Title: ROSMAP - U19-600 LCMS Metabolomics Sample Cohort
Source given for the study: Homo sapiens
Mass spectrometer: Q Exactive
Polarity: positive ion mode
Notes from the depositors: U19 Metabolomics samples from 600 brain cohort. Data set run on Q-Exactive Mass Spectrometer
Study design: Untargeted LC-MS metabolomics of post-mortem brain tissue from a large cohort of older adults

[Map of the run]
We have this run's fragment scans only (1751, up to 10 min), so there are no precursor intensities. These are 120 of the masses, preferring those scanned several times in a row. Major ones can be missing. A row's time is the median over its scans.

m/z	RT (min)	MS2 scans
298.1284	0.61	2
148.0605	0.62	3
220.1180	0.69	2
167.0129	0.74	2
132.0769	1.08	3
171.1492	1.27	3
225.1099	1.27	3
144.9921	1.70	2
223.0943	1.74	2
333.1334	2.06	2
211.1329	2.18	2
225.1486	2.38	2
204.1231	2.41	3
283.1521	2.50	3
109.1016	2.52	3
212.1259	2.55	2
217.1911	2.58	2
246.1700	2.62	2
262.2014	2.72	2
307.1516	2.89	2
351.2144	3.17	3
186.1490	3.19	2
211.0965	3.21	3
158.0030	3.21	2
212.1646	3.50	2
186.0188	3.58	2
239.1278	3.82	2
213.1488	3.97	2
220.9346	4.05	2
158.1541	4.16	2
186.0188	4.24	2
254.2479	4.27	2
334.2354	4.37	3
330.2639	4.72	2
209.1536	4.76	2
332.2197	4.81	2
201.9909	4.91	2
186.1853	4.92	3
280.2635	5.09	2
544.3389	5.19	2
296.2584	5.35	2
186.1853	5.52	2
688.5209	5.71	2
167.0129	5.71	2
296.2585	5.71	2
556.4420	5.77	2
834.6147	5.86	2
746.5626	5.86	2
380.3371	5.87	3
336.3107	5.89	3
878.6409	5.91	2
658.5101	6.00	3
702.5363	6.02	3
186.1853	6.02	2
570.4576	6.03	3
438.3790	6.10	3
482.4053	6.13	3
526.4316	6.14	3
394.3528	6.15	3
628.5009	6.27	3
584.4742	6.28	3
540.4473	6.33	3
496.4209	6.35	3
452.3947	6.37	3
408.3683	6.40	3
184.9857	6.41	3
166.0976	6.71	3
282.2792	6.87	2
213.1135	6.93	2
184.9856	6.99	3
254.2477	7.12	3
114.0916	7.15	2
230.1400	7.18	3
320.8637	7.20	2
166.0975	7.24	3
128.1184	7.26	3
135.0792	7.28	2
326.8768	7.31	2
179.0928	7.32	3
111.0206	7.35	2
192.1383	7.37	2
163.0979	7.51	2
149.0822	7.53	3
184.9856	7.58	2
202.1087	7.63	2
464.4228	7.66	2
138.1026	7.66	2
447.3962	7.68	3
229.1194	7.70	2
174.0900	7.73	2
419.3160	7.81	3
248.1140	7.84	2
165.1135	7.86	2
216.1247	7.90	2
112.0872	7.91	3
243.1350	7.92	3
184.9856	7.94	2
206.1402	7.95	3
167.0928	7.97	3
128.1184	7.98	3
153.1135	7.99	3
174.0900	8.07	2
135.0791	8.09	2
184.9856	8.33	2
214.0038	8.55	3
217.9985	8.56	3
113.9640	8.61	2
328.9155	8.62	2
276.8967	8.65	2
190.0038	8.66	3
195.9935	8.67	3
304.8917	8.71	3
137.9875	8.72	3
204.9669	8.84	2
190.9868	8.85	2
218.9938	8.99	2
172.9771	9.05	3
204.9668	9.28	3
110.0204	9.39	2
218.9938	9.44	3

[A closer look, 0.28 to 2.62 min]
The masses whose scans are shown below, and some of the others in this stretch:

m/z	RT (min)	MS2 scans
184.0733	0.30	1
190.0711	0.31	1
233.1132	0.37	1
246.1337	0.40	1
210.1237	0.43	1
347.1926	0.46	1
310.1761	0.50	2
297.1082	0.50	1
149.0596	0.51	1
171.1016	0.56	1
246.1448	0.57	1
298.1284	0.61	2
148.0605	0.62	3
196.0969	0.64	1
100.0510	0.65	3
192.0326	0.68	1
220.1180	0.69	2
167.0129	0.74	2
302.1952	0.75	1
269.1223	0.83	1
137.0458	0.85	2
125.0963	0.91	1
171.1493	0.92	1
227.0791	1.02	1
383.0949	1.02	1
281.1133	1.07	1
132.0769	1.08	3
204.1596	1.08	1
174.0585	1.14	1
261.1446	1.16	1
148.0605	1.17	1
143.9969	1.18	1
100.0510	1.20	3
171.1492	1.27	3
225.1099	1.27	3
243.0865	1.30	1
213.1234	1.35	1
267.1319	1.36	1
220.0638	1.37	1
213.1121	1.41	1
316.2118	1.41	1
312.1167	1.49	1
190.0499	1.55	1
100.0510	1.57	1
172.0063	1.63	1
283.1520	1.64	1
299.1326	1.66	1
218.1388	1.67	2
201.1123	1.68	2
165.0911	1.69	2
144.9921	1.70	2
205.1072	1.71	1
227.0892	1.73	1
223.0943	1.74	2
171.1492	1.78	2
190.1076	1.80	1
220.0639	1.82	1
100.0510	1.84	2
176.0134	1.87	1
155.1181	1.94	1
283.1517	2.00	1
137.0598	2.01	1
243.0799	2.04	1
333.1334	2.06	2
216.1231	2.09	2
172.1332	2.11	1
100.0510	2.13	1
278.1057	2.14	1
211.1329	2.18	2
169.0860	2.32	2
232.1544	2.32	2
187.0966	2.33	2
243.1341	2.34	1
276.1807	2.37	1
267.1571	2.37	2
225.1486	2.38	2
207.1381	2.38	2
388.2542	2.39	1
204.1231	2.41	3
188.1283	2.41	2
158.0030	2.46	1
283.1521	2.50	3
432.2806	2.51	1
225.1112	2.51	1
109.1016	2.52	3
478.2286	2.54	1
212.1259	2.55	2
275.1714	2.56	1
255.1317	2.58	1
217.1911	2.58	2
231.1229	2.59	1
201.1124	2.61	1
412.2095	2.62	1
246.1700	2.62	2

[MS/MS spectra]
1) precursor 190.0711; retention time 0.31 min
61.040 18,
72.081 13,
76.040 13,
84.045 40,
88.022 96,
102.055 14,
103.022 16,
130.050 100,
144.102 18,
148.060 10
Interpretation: Ion C7H12NO5+, likely [M+H]+ of C7H11NO5; structure open. Estimated probability 0.96. Likely class: Carboxylic acids and derivatives.
Annotated peaks: 148.060 = C5H10NO4+ (loss of C2H2O) | 130.050 = C5H8NO3+ (loss of C2H4O2) | 102.055 = C4H8NO2+ (loss of C3H4O3) | 84.045 = C4H6NO+ | 76.040 = C2H6NO2+ | 72.081 = C4H10N+
Structure candidates for C7H11NO5 [M+H]+, most likely first: 37% N-acetyl-dl-glutamic acid, CC(=O)NC(CCC(=O)O)C(=O)O | 63% not listed

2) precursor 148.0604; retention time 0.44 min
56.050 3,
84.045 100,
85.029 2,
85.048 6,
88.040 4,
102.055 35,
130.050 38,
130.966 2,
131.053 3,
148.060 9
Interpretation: [M+H]+, C5H9NO4, OC(=O)C(N)CCC(=O)O, glutamic acid [level 2]. (Carboxylic acids and derivatives).
Annotated peaks: 148.060 = C5H10NO4+ precursor | 130.050 = C5H8NO3+ (loss of H2O) | 102.055 = C4H8NO2+ (loss of CH2O2) | 85.029 = C4H5O2+ (loss of CH5NO2) | 84.045 = C4H6NO+ (loss of CH2O2 + H2O) | 56.050 = C3H6N+ (loss of C2H4O4)

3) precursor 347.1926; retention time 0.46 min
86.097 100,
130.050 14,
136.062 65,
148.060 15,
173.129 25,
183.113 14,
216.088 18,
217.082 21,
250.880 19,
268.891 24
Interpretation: Ion C14H27N4O6+, likely [M+H]+ of C14H26N4O6; structure open. Estimated probability 0.95.
Annotated peaks: 217.082 = C8H13N2O5+ | 216.088 = C9H14NO5+ | 183.113 = C9H15N2O2+ | 173.129 = C8H17N2O2+ | 148.060 = C5H10NO4+ | 130.050 = C5H8NO3+ | 86.097 = C5H12N+
Structure candidates for C14H26N4O6 [M+H]+, most likely first: 10% Leu-Asn-Thr, CC(C)CC(N)C(=O)NC(CC(N)=O)C(=O)NC(C(=O)O)C(C)O | 90% not listed

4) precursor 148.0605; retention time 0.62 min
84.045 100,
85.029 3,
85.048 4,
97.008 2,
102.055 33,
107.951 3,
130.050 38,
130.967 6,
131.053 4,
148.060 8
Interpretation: [M+H]+, C5H9NO4, NC(CCC(=O)O)C(=O)O, glutamic acid [level 2]. (Organic acids and derivatives / Carboxylic acids and derivatives).
Annotated peaks: 148.060 = C5H10NO4+ precursor | 130.050 = C5H8NO3+ (loss of H2O) | 102.055 = C4H8NO2+ (loss of CH2O2) | 85.029 = C4H5O2+ (loss of CH5NO2) | 84.045 = C4H6NO+ (loss of CH2O2 + H2O)

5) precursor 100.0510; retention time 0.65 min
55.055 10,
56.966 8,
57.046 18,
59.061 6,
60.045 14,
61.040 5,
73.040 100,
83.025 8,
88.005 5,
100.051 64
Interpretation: Ion C3H6N3O+, likely [M+H]+ of C3H5N3O; structure open. Estimated probability 0.97.
Annotated peaks: 100.051 = C3H6N3O+ precursor | 83.025 = C3H3N2O+ (loss of NH3) | 73.040 = C2H5N2O+ (loss of HCN) | 60.045 = C2H6NO+ (loss of CN2) | 57.046 = C2H5N2+ (loss of HNCO)
Structure candidates for C3H5N3O [M+H]+, most likely first: 16% cyanomethylurea, N#CCNC(N)=O | 7% 5-amino-1H-imidazol-4-ol, Nc1[nH]cnc1O | 6% N=C1OC(=N)C1N (in silico) | 5% 4-amino-1,3-dihydroimidazol-2-one, Nc1c[nH]c(=O)[nH]1 | 5% 2,5-dihydro-1H-1,3,5-triazin-6-one, O=C1NC=NCN1 | 61% not listed

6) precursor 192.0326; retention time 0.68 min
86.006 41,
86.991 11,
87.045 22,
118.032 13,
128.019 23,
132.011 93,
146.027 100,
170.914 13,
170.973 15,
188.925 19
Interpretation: Ion C6H10NO4S+, likely [M+H]+ of C6H9NO4S; structure open. Estimated probability 0.93. Likely class: Carboxylic acids and derivatives.
Annotated peaks: 146.027 = C5H8NO2S+ (loss of CH2O2) | 132.011 = C4H6NO2S+ (loss of C2H4O2) | 118.032 = C4H8NOS+ (loss of C2H2O3) | 87.045 = C4H7O2+ | 86.991 = C3H3OS+ | 86.006 = C3H4NS+

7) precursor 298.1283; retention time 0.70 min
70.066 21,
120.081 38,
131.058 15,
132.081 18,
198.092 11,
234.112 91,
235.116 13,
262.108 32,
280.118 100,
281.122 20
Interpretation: Ion C14H20NO6+, likely [M+H]+ of C14H19NO6; structure open. Estimated probability 0.96. Likely class: Carboxylic acids and derivatives.
Annotated peaks: 280.118 = C14H18NO5+ (loss of H2O) | 262.108 = C14H16NO4+ (loss of 2 H2O) | 234.112 = C13H16NO3+ (loss of CH2O2 + H2O) | 198.092 = C13H12NO+ | 132.081 = C9H10N+ | 120.081 = C8H10N+ | 70.066 = C4H8N+
Structure candidates for C14H19NO6 [M+H]+, most likely first: 24% O=C(O)C(Cc1ccccc1)NCC1(O)OCC(O)C1O | 19% O=C(O)C(Cc1ccccc1)NCC(=O)C(O)C(O)CO | 57% not listed

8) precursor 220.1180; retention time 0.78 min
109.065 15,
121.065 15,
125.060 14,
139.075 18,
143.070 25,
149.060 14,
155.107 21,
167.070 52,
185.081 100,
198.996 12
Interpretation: Ion C9H18NO5+, likely [M+NH4]+ of C9H14O5; structure open. Estimated probability 0.96.
Annotated peaks: 185.081 = C9H13O4+ (loss of H2O + NH3) | 167.070 = C9H11O3+ (loss of 2 H2O + NH3) | 149.060 = C9H9O2+ | 143.070 = C7H11O3+ (loss of C2H7NO2) | 139.075 = C8H11O2+ | 125.060 = C7H9O2+ | 121.065 = C8H9O+ | 109.065 = C7H9O+
Structure candidates for C9H14O5 [M+NH4]+, most likely first: 4% 3-hydroxy-4-(6-oxooxan-2-yl)butanoic acid, O=C(O)CC(O)CC1CCCC(=O)O1 | 4% 4-oxononanedioic acid, O=C(O)CCCCC(=O)CCC(=O)O | 3% O=C(O)CCC1CCC(CC(=O)O)O1 (in silico) | 89% not listed

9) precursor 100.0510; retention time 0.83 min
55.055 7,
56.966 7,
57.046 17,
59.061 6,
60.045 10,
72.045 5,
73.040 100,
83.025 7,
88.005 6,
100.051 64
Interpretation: Ion C3H6N3O+, likely [M+H]+ of C3H5N3O; structure open. Estimated probability 0.97.
Annotated peaks: 100.051 = C3H6N3O+ precursor | 83.025 = C3H3N2O+ (loss of NH3) | 73.040 = C2H5N2O+ (loss of HCN) | 60.045 = C2H6NO+ (loss of CN2) | 57.046 = C2H5N2+ (loss of HNCO)
Structure candidates for C3H5N3O [M+H]+, most likely first: 16% cyanomethylurea, N#CCNC(N)=O | 7% 5-amino-1H-imidazol-4-ol, Nc1[nH]cnc1O | 6% N=C1OC(=N)C1N (in silico) | 5% 4-amino-1,3-dihydroimidazol-2-one, Nc1c[nH]c(=O)[nH]1 | 5% 2,5-dihydro-1H-1,3,5-triazin-6-one, O=C1NC=NCN1 | 61% not listed

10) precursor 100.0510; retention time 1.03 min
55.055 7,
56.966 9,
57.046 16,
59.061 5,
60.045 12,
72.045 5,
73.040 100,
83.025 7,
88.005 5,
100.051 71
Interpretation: Ion C3H6N3O+, likely [M+H]+ of C3H5N3O; structure open. Estimated probability 0.96.
Annotated peaks: 100.051 = C3H6N3O+ precursor | 83.025 = C3H3N2O+ (loss of NH3) | 73.040 = C2H5N2O+ (loss of HCN) | 60.045 = C2H6NO+ (loss of CN2) | 57.046 = C2H5N2+ (loss of HNCO)
Structure candidates for C3H5N3O [M+H]+, most likely first: 16% cyanomethylurea, N#CCNC(N)=O | 7% 5-amino-1H-imidazol-4-ol, Nc1[nH]cnc1O | 6% N=C1OC(=N)C1N (in silico) | 5% 4-amino-1,3-dihydroimidazol-2-one, Nc1c[nH]c(=O)[nH]1 | 5% 2,5-dihydro-1H-1,3,5-triazin-6-one, O=C1NC=NCN1 | 61% not listed

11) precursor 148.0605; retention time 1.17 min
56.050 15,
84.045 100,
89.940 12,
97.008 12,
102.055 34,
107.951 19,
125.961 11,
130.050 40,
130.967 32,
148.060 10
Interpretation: Best structure, with high confidence: glutamic acid, NC(CCC(=O)O)C(=O)O (C5H9NO4, [M+H]+). Estimated probability 0.93. Likely class: Carboxylic acids and derivatives.
Annotated peaks: 148.060 = C5H10NO4+ precursor | 130.050 = C5H8NO3+ (loss of H2O) | 102.055 = C4H8NO2+ (loss of CH2O2) | 84.045 = C4H6NO+ (loss of CH2O2 + H2O) | 56.050 = C3H6N+ (loss of C2H4O4)
Structure candidates for C5H9NO4 [M+H]+, most likely first: 93% glutamic acid, NC(CCC(=O)O)C(=O)O | 7% not listed

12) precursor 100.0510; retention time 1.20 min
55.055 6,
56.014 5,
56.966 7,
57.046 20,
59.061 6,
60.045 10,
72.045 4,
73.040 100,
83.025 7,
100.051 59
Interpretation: Ion C3H6N3O+, likely [M+H]+ of C3H5N3O; structure open. Estimated probability 0.97.
Annotated peaks: 100.051 = C3H6N3O+ precursor | 83.025 = C3H3N2O+ (loss of NH3) | 73.040 = C2H5N2O+ (loss of HCN) | 60.045 = C2H6NO+ (loss of CN2) | 57.046 = C2H5N2+ (loss of HNCO) | 56.014 = C2H2NO+ (loss of CH4N2)
Structure candidates for C3H5N3O [M+H]+, most likely first: 16% cyanomethylurea, N#CCNC(N)=O | 7% 5-amino-1H-imidazol-4-ol, Nc1[nH]cnc1O | 6% N=C1OC(=N)C1N (in silico) | 5% 4-amino-1,3-dihydroimidazol-2-one, Nc1c[nH]c(=O)[nH]1 | 5% 2,5-dihydro-1H-1,3,5-triazin-6-one, O=C1NC=NCN1 | 61% not listed

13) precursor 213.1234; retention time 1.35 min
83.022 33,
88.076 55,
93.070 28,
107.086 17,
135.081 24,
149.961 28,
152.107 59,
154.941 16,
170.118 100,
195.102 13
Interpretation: Ion formula C10H17N2O3+; adduct and structure open. Estimated probability 0.97.
Annotated peaks: 170.118 = C9H16NO2+ (loss of HNCO) | 152.107 = C9H14NO+ (loss of CH3NO2) | 135.081 = C9H11O+ (loss of CH6N2O2) | 107.086 = C8H11+ | 93.070 = C7H9+ | 88.076 = C4H10NO+
Structure candidates for C10H16N2O3 [M+H]+, most likely first: 25% Butobarbital, CCCCC1(CC)C(=O)NC(=O)NC1=O | 5% CC=CC1COC2(CO)NC(=O)NCC12 (in silico) | 4% 5-hexyl-1,3-diazinane-2,4,6-trione, CCCCCCC1C(=O)NC(=O)NC1=O | 66% not listed

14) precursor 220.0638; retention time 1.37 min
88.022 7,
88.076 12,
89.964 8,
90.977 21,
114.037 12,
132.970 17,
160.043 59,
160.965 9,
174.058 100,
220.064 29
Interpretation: Ion C8H14NO4S+, likely [M+H]+ of C8H13NO4S; structure open. Estimated probability 0.96. Likely class: Carboxylic acids and derivatives.
Annotated peaks: 220.064 = C8H14NO4S+ precursor | 174.058 = C7H12NO2S+ (loss of CH2O2) | 160.043 = C6H10NO2S+ (loss of C2H4O2) | 114.037 = C5H8NS+ | 89.964 = CNO2S+ | 88.076 = C4H10NO+ | 88.022 = C3H6NS+
Structure candidates for C8H13NO4S [M+H]+, most likely first: 16% COC(=O)C(C)N1CSCC1C(=O)O (in silico) | 84% not listed

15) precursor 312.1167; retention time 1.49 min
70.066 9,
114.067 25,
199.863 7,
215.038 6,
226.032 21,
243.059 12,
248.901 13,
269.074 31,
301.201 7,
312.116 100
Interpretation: Ion C17H18N3OS+, likely [M+H]+ of C17H17N3OS; structure open. Estimated probability 0.74.
Annotated peaks: 312.116 = C17H18N3OS+ precursor | 269.074 = C15H13N2OS+ (loss of C2H5N) | 243.059 = C13H11N2OS+ (loss of C4H7N) | 226.032 = C13H8NOS+ (loss of C4H10N2) | 114.067 = C4H8N3O+ | 70.066 = C4H8N+
Structure candidates for C17H17N3OS [M+H]+, most likely first: 46% 6-piperazin-1-ylbenzo[b][1,4]benzothiazepin-2-ol, Oc1ccc2c(c1)Sc1ccccc1C(N1CCNCC1)=N2 | 7% 6-piperazin-1-ylbenzo[b][1,4]benzothiazepine 11-oxide, O=S1c2ccccc2N=C(N2CCNCC2)c2ccccc21 | 47% not listed

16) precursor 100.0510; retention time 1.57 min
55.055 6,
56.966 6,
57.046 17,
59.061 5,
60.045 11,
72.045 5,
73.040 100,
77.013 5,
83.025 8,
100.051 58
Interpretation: Ion C3H6N3O+, likely [M+H]+ of C3H5N3O; structure open. Estimated probability 0.96.
Annotated peaks: 100.051 = C3H6N3O+ precursor | 83.025 = C3H3N2O+ (loss of NH3) | 73.040 = C2H5N2O+ (loss of HCN) | 60.045 = C2H6NO+ (loss of CN2) | 57.046 = C2H5N2+ (loss of HNCO)
Structure candidates for C3H5N3O [M+H]+, most likely first: 16% cyanomethylurea, N#CCNC(N)=O | 7% 5-amino-1H-imidazol-4-ol, Nc1[nH]cnc1O | 6% N=C1OC(=N)C1N (in silico) | 5% 4-amino-1,3-dihydroimidazol-2-one, Nc1c[nH]c(=O)[nH]1 | 5% 2,5-dihydro-1H-1,3,5-triazin-6-one, O=C1NC=NCN1 | 61% not listed

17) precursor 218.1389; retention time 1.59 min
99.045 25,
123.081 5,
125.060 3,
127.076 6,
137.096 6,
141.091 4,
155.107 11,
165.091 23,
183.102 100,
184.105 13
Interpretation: Ion C10H20NO4+, likely [M+NH4]+ of C10H16O4; structure open. Estimated probability 0.99.
Annotated peaks: 183.102 = C10H15O3+ (loss of H2O + NH3) | 165.091 = C10H13O2+ (loss of 2 H2O + NH3) | 155.107 = C9H15O2+ (loss of CH5NO2) | 137.096 = C9H13O+ | 127.076 = C7H11O2+ (loss of C3H9NO2) | 123.081 = C8H11O+ | 99.045 = C5H7O2+
Structure candidates for C10H16O4 [M+NH4]+, most likely first: 18% 6,9-dioxo-decanoic acid, CC(=O)CCC(=O)CCCCC(=O)O | 82% not listed

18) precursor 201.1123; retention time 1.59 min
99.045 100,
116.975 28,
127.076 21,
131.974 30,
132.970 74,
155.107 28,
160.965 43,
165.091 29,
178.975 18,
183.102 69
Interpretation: Elutes with scan 17, and together they fit one molecule, C10H16O4, as [M+NH4]+ there and [M+H]+ here. That would make the ion C10H17O4+.
Annotated peaks: 183.102 = C10H15O3+ (loss of H2O) | 165.091 = C10H13O2+ (loss of 2 H2O) | 155.107 = C9H15O2+ (loss of CH2O2) | 127.076 = C7H11O2+ (loss of C3H6O2) | 99.045 = C5H7O2+
Structure candidates for C10H16O4 [M+H]+, most likely first: 28% 6,9-dioxo-decanoic acid, CC(=O)CCC(=O)CCCCC(=O)O | 4% 4-acetyl-4-hydroxyoctane-2,7-dione, CC(=O)CCC(O)(CC(C)=O)C(C)=O | 68% not listed

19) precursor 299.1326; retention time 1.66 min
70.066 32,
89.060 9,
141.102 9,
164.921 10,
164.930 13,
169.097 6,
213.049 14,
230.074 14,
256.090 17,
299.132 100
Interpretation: Ion C16H19N4S+, likely [M+H]+ of C16H18N4S; structure open. Estimated probability 0.94.
Annotated peaks: 299.132 = C16H19N4S+ precursor | 256.090 = C14H14N3S+ (loss of C2H5N) | 230.074 = C12H12N3S+ (loss of C4H7N) | 213.049 = C12H9N2S+ (loss of C4H10N2) | 70.066 = C4H8N+
Structure candidates for C16H18N4S [M+H]+, most likely first: 36% 4'-N-desmethylolanzapine, Cc1cc2c(s1)Nc1ccccc1N=C2N1CCNCC1 | 7% Cc1cc2c(s1)=Nc1ccccc1NC=2N1CCNCC1 (in silico) | 57% not listed

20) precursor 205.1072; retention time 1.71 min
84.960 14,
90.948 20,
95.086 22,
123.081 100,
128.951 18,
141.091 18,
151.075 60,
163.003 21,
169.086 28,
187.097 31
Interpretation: Ion C9H17O5+, likely [M+H]+ of C9H16O5; structure open. Estimated probability 0.98.
Annotated peaks: 187.097 = C9H15O4+ (loss of H2O) | 169.086 = C9H13O3+ (loss of 2 H2O) | 151.075 = C9H11O2+ (loss of 3 H2O) | 141.091 = C8H13O2+ (loss of CH2O2 + H2O) | 123.081 = C8H11O+ | 95.086 = C7H11+
Structure candidates for C9H16O5 [M+H]+, most likely first: 11% 4-hydroxynonanedioic acid, O=C(O)CCCCC(O)CCC(=O)O | 89% not listed

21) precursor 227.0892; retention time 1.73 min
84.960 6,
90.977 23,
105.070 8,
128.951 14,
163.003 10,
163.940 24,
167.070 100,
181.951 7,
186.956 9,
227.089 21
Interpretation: Appears at about the same time as scan 20, and together they fit one molecule, C9H16O5, as [M+H]+ there and [M+Na]+ here. So this ion is probably C9H16NaO5+.
Annotated peaks: 227.089 = C9H16NaO5+ precursor | 167.070 = C9H11O3+ | 105.070 = C8H9+

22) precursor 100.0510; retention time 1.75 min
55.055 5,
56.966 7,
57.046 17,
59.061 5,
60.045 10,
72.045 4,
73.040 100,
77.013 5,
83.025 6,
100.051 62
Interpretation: Ion C3H6N3O+, likely [M+H]+ of C3H5N3O; structure open. Estimated probability 0.96.
Annotated peaks: 100.051 = C3H6N3O+ precursor | 83.025 = C3H3N2O+ (loss of NH3) | 73.040 = C2H5N2O+ (loss of HCN) | 60.045 = C2H6NO+ (loss of CN2) | 57.046 = C2H5N2+ (loss of HNCO)
Structure candidates for C3H5N3O [M+H]+, most likely first: 16% cyanomethylurea, N#CCNC(N)=O | 7% 5-amino-1H-imidazol-4-ol, Nc1[nH]cnc1O | 6% N=C1OC(=N)C1N (in silico) | 5% 4-amino-1,3-dihydroimidazol-2-one, Nc1c[nH]c(=O)[nH]1 | 5% 2,5-dihydro-1H-1,3,5-triazin-6-one, O=C1NC=NCN1 | 61% not listed

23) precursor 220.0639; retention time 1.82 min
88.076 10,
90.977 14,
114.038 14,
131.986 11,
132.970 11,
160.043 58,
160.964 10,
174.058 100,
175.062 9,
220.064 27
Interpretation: Ion C8H14NO4S+, likely [M+H]+ of C8H13NO4S; structure open. Estimated probability 0.95. Likely class: Carboxylic acids and derivatives.
Annotated peaks: 220.064 = C8H14NO4S+ precursor | 174.058 = C7H12NO2S+ (loss of CH2O2) | 160.043 = C6H10NO2S+ (loss of C2H4O2) | 114.038 = C5H8NS+ | 88.076 = C4H10NO+
Structure candidates for C8H13NO4S [M+H]+, most likely first: 16% COC(=O)C(C)N1CSCC1C(=O)O (in silico) | 84% not listed

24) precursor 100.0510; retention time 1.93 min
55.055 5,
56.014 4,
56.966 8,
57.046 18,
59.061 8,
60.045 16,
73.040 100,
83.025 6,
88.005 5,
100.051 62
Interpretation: Neutral losses: HCN to 73.040, HNCO to 57.046. Fragments with one fitting formula: 83.025 C3H3N2O+. No formula scored well. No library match.

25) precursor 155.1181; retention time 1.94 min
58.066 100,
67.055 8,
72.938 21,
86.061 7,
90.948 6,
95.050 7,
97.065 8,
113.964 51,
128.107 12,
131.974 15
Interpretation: Ion C8H15N2O+, likely [M+H]+ of C8H14N2O; structure open. Estimated probability 0.77.
Annotated peaks: 128.107 = C7H14NO+ (loss of HCN) | 97.065 = C6H9O+ (loss of C2H6N2) | 95.050 = C6H7O+ (loss of C2H8N2) | 86.061 = C4H8NO+ (loss of C4H7N) | 67.055 = C5H7+ (loss of C3H8N2O) | 58.066 = C3H8N+ (loss of C5H7NO)
Structure candidates for C8H14N2O [M+H]+, most likely first: 9% N-(2-cyanopropan-2-yl)-2-methylpropanamide, CC(C)C(=O)NC(C)(C)C#N | 7% N-(1-cyanopropyl)butanamide, CCCC(=O)NC(C#N)CC | 6% N-(1-cyanopropyl)-2-methylpropanamide, CCC(C#N)NC(=O)C(C)C | 78% not listed

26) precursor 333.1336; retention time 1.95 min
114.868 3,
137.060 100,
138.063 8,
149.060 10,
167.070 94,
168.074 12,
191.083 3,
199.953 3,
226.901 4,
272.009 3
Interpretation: Ion formula C18H21O6+; adduct and structure open. Estimated probability 1.00.
Annotated peaks: 167.070 = C9H11O3+ | 149.060 = C9H9O2+ | 137.060 = C8H9O2+

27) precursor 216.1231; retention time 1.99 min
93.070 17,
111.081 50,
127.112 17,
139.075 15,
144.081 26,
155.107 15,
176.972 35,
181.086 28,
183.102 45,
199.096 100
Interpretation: Ion formula C10H18NO4+; adduct and structure open. Estimated probability 1.00.
Annotated peaks: 199.096 = C10H15O4+ (loss of NH3) | 181.086 = C10H13O3+ (loss of H2O + NH3) | 155.107 = C9H15O2+ (loss of CH3NO2) | 139.075 = C8H11O2+ (loss of C2H7NO2) | 127.112 = C8H15O+ (loss of C2H3NO3) | 111.081 = C7H11O+ | 93.070 = C7H9+

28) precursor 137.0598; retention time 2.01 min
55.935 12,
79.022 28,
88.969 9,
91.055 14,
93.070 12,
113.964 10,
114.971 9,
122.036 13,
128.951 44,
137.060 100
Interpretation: Ion formula C8H9O2+; adduct and structure open. Possibly formed in the source.

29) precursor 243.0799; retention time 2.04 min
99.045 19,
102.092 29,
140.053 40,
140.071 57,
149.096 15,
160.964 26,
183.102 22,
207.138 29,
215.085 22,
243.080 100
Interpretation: Neutral losses: CO to 215.085. Fragments with one fitting formula: 149.096 C10H13O+, 140.071 C7H10NO2+, 102.092 C5H12NO+, 99.045 C5H7O2+. No formula scored well. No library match.

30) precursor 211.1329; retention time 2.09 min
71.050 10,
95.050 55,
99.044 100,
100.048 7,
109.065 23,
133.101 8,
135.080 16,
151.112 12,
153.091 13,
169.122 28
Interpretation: Ion formula C12H19O3+; adduct and structure open. Estimated probability 1.00.
Annotated peaks: 169.122 = C10H17O2+ (loss of C2H2O) | 153.091 = C9H13O2+ (loss of C3H6O) | 151.112 = C10H15O+ (loss of C2H4O2) | 135.080 = C9H11O+ (loss of C3H8O2) | 133.101 = C10H13+ (loss of C2H6O3) | 109.065 = C7H9O+ | 99.044 = C5H7O2+ | 95.050 = C6H7O+ | 71.050 = C4H7O+

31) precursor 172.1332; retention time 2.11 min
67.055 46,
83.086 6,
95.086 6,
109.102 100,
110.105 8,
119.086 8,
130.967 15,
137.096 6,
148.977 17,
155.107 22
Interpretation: Ion C9H18NO2+, likely [M+NH4]+ of C9H14O2; structure open. Estimated probability 0.94.
Annotated peaks: 155.107 = C9H15O2+ (loss of NH3) | 137.096 = C9H13O+ (loss of H2O + NH3) | 119.086 = C9H11+ (loss of 2 H2O + NH3) | 109.102 = C8H13+ (loss of CH5NO2) | 95.086 = C7H11+ (loss of C2H7NO2) | 83.086 = C6H11+ (loss of C3H7NO2) | 67.055 = C5H7+

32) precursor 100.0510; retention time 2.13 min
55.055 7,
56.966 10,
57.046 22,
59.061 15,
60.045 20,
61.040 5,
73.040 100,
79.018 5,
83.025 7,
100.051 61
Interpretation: Ion C3H6N3O+, likely [M+H]+ of C3H5N3O; structure open. Estimated probability 0.96.
Annotated peaks: 100.051 = C3H6N3O+ precursor | 83.025 = C3H3N2O+ (loss of NH3) | 73.040 = C2H5N2O+ (loss of HCN) | 60.045 = C2H6NO+ (loss of CN2) | 57.046 = C2H5N2+ (loss of HNCO)
Structure candidates for C3H5N3O [M+H]+, most likely first: 16% cyanomethylurea, N#CCNC(N)=O | 7% 5-amino-1H-imidazol-4-ol, Nc1[nH]cnc1O | 6% N=C1OC(=N)C1N (in silico) | 5% 4-amino-1,3-dihydroimidazol-2-one, Nc1c[nH]c(=O)[nH]1 | 5% 2,5-dihydro-1H-1,3,5-triazin-6-one, O=C1NC=NCN1 | 61% not listed

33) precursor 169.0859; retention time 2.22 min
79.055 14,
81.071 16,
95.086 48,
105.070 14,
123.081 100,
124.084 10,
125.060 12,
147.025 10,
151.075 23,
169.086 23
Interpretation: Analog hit: Terrein | CCCC1CC(=O)C(=O)C1=O | [M+H]+ | delta +14.0157 | +CH2. That gives C9H12O3 ([M+H]+). The scaffold is a hypothesis.
Annotated peaks: 169.086 = C9H13O3+ precursor | 151.075 = C9H11O2+ (loss of H2O) | 125.060 = C7H9O2+ (loss of C2H4O) | 123.081 = C8H11O+ (loss of CH2O2) | 105.070 = C8H9+ (loss of CH2O2 + H2O) | 95.086 = C7H11+ (loss of C2H2O3) | 81.071 = C6H9+ (loss of C3H4O3) | 79.055 = C6H7+ (loss of C3H6O3)

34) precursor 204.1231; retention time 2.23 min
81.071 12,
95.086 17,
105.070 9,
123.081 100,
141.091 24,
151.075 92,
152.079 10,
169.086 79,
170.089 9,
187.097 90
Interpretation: Ion formula C9H18NO4+; adduct and structure open. Estimated probability 1.00.
Annotated peaks: 187.097 = C9H15O4+ (loss of NH3) | 169.086 = C9H13O3+ (loss of H2O + NH3) | 151.075 = C9H11O2+ (loss of 2 H2O + NH3) | 141.091 = C8H13O2+ (loss of CH5NO2) | 123.081 = C8H11O+ | 105.070 = C8H9+ | 95.086 = C7H11+ | 81.071 = C6H9+

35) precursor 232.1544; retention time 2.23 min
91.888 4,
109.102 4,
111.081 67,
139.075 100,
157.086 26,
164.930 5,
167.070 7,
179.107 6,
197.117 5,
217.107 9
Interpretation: Ion C11H22NO4+, likely [M+NH4]+ of C11H18O4; structure open. Estimated probability 0.95.
Annotated peaks: 197.117 = C11H17O3+ (loss of H2O + NH3) | 179.107 = C11H15O2+ (loss of 2 H2O + NH3) | 157.086 = C8H13O3+ (loss of C3H9NO) | 139.075 = C8H11O2+ | 111.081 = C7H11O+ | 109.102 = C8H13+
Structure candidates for C11H18O4 [M+NH4]+, most likely first: 8% 8-oxo-8-prop-2-enoxyoctanoic acid, C=CCOC(=O)CCCCCCC(=O)O | 8% 1,5-dioxacyclotridecane-6,13-dione, O=C1CCCCCCC(=O)OCCCO1 | 5% 2-methyl-1,4-dioxacyclododecane-5,12-dione, CC1COC(=O)CCCCCCC(=O)O1 | 79% not listed

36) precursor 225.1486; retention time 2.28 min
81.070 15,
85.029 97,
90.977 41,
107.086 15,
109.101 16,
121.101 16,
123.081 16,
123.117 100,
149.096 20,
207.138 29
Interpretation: Ion C13H21O3+, likely [M+H]+ of C13H20O3; structure open. Estimated probability 0.95.
Annotated peaks: 207.138 = C13H19O2+ (loss of H2O) | 149.096 = C10H13O+ (loss of C3H8O2) | 123.117 = C9H15+ | 123.081 = C8H11O+ | 121.101 = C9H13+ | 109.101 = C8H13+ | 107.086 = C8H11+ | 85.029 = C4H5O2+ | 81.070 = C6H9+

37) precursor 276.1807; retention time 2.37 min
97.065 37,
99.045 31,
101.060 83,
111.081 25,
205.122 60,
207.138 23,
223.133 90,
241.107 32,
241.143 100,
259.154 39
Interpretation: Ion formula C13H26NO5+; adduct and structure open. Estimated probability 1.00.
Annotated peaks: 259.154 = C13H23O5+ (loss of NH3) | 241.143 = C13H21O4+ (loss of H2O + NH3) | 223.133 = C13H19O3+ (loss of 2 H2O + NH3) | 205.122 = C13H17O2+ | 111.081 = C7H11O+ | 101.060 = C5H9O2+ | 99.045 = C5H7O2+ | 97.065 = C6H9O+

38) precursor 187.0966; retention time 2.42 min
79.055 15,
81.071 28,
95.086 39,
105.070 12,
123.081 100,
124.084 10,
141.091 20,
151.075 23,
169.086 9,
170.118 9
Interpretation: Ion formula C9H15O4+; adduct and structure open. Estimated probability 1.00.
Annotated peaks: 169.086 = C9H13O3+ (loss of H2O) | 151.075 = C9H11O2+ (loss of 2 H2O) | 141.091 = C8H13O2+ (loss of CH2O2) | 123.081 = C8H11O+ (loss of CH2O2 + H2O) | 105.070 = C8H9+ | 95.086 = C7H11+ (loss of C2H4O4) | 81.071 = C6H9+ | 79.055 = C6H7+

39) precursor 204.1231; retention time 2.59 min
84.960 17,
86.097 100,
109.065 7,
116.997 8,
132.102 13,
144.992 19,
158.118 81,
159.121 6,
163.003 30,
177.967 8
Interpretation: Ion formula C9H18NO4+; adduct and structure open. Estimated probability 1.00. Likely class: Carboxylic acids and derivatives.
Annotated peaks: 158.118 = C8H16NO2+ (loss of CH2O2) | 132.102 = C6H14NO2+ (loss of C3H4O2) | 109.065 = C7H9O+ | 86.097 = C5H12N+

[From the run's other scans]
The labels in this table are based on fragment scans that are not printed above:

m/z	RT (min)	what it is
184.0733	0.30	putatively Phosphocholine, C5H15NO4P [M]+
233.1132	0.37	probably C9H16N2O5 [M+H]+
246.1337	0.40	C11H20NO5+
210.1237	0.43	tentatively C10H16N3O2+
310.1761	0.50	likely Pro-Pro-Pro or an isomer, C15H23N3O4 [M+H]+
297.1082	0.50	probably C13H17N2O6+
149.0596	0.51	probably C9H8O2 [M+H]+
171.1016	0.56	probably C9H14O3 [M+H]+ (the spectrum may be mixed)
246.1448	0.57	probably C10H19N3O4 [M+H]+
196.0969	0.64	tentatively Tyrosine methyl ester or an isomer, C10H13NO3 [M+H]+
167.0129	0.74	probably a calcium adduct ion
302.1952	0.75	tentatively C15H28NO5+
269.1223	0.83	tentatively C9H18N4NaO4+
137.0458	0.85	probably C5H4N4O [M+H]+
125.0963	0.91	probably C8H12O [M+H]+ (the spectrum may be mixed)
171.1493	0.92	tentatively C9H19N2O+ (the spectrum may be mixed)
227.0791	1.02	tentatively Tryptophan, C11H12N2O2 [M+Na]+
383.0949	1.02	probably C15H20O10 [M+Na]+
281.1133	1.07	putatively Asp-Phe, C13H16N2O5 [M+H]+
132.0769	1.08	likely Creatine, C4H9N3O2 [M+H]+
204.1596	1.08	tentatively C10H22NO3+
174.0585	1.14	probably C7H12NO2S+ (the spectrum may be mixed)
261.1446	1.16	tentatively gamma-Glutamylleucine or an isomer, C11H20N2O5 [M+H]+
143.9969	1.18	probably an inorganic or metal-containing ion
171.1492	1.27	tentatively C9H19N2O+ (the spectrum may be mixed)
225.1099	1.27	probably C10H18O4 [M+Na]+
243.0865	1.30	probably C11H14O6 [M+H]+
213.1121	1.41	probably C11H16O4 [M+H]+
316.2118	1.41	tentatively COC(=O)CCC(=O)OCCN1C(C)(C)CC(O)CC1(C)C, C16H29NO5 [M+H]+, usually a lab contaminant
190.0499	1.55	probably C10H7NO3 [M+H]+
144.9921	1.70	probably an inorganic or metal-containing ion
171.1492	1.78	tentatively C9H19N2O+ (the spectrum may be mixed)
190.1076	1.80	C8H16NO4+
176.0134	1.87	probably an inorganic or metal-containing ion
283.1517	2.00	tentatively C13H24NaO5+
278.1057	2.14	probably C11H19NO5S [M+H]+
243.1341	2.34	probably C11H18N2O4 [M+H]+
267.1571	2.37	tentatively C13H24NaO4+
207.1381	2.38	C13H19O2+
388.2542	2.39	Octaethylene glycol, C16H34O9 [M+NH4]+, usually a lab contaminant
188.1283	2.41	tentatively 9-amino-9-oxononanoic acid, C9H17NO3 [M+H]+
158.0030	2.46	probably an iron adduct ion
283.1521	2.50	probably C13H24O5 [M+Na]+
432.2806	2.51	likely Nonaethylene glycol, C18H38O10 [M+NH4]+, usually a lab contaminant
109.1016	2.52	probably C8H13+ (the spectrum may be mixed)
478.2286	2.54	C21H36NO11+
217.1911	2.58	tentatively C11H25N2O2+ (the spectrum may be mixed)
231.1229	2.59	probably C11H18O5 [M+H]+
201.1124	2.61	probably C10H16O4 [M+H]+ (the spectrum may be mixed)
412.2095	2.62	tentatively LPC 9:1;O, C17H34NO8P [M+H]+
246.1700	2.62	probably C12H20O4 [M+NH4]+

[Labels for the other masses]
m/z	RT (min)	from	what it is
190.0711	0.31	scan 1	probably C7H11NO5 [M+H]+
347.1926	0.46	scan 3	probably C14H26N4O6 [M+H]+
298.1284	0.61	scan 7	probably C14H19NO6 [M+H]+
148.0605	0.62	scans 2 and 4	putatively glutamic acid, C5H9NO4 [M+H]+
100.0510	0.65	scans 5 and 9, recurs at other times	probably C3H5N3O [M+H]+ (perhaps background, or a peak's tail)
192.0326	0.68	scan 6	probably C6H9NO4S [M+H]+
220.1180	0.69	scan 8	probably C9H14O5 [M+NH4]+
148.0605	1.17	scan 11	glutamic acid, C5H9NO4 [M+H]+
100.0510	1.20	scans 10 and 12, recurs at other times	probably C3H5N3O [M+H]+ (perhaps background, or a peak's tail)
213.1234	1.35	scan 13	C10H17N2O3+
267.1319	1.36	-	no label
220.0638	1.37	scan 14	probably C8H13NO4S [M+H]+
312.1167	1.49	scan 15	probably C17H17N3OS [M+H]+
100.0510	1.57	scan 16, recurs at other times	probably C3H5N3O [M+H]+ (perhaps background, or a peak's tail)
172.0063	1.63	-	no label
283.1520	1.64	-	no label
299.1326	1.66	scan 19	probably C16H18N4S [M+H]+
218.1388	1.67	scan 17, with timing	probably [M+NH4]+ of the molecule that gives 201.1123 (C10H16O4)
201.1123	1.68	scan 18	probably C10H16O4 [M+H]+
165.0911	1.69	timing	probably [M+H-2H2O]+ of the molecule that gives 201.1123 (C10H16O4)
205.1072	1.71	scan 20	probably C9H16O5 [M+H]+
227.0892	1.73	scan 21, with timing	probably [M+Na]+ of the molecule that gives 205.1072 (C9H16O5)
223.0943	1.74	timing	probably [M+Na]+ of the molecule that gives 201.1123 (C10H16O4)
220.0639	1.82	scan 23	probably C8H13NO4S [M+H]+
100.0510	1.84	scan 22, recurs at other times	probably C3H5N3O [M+H]+ (perhaps background, or a peak's tail)
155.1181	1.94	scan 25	probably C8H14N2O [M+H]+
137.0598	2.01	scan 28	probably C8H9O2+
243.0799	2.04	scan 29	no label
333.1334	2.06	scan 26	C18H21O6+
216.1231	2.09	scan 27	C10H18NO4+
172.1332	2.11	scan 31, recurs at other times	probably C9H14O2 [M+NH4]+ (perhaps background, or a peak's tail)
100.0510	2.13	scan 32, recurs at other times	probably C3H5N3O [M+H]+ (perhaps background, or a peak's tail)
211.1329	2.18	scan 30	C12H19O3+
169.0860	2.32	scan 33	probably C9H12O3 [M+H]+
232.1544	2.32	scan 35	probably C11H18O4 [M+NH4]+
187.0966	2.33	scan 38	C9H15O4+
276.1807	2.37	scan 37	C13H26NO5+
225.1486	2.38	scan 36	probably C13H20O3 [M+H]+
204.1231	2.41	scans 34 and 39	C9H18NO4+
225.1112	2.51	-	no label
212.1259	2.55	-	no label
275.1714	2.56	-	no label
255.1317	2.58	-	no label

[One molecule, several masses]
- At 1.68 min, 4 masses probably come from one molecule, C10H16O4: 201.1123 [M+H]+, 223.0943 [M+Na]+, 218.1388 [M+NH4]+ and 165.0911 [M+H-2H2O]+.
- At 1.71 min, 2 masses probably come from one molecule, C9H16O5: 205.1072 [M+H]+ and 227.0892 [M+Na]+.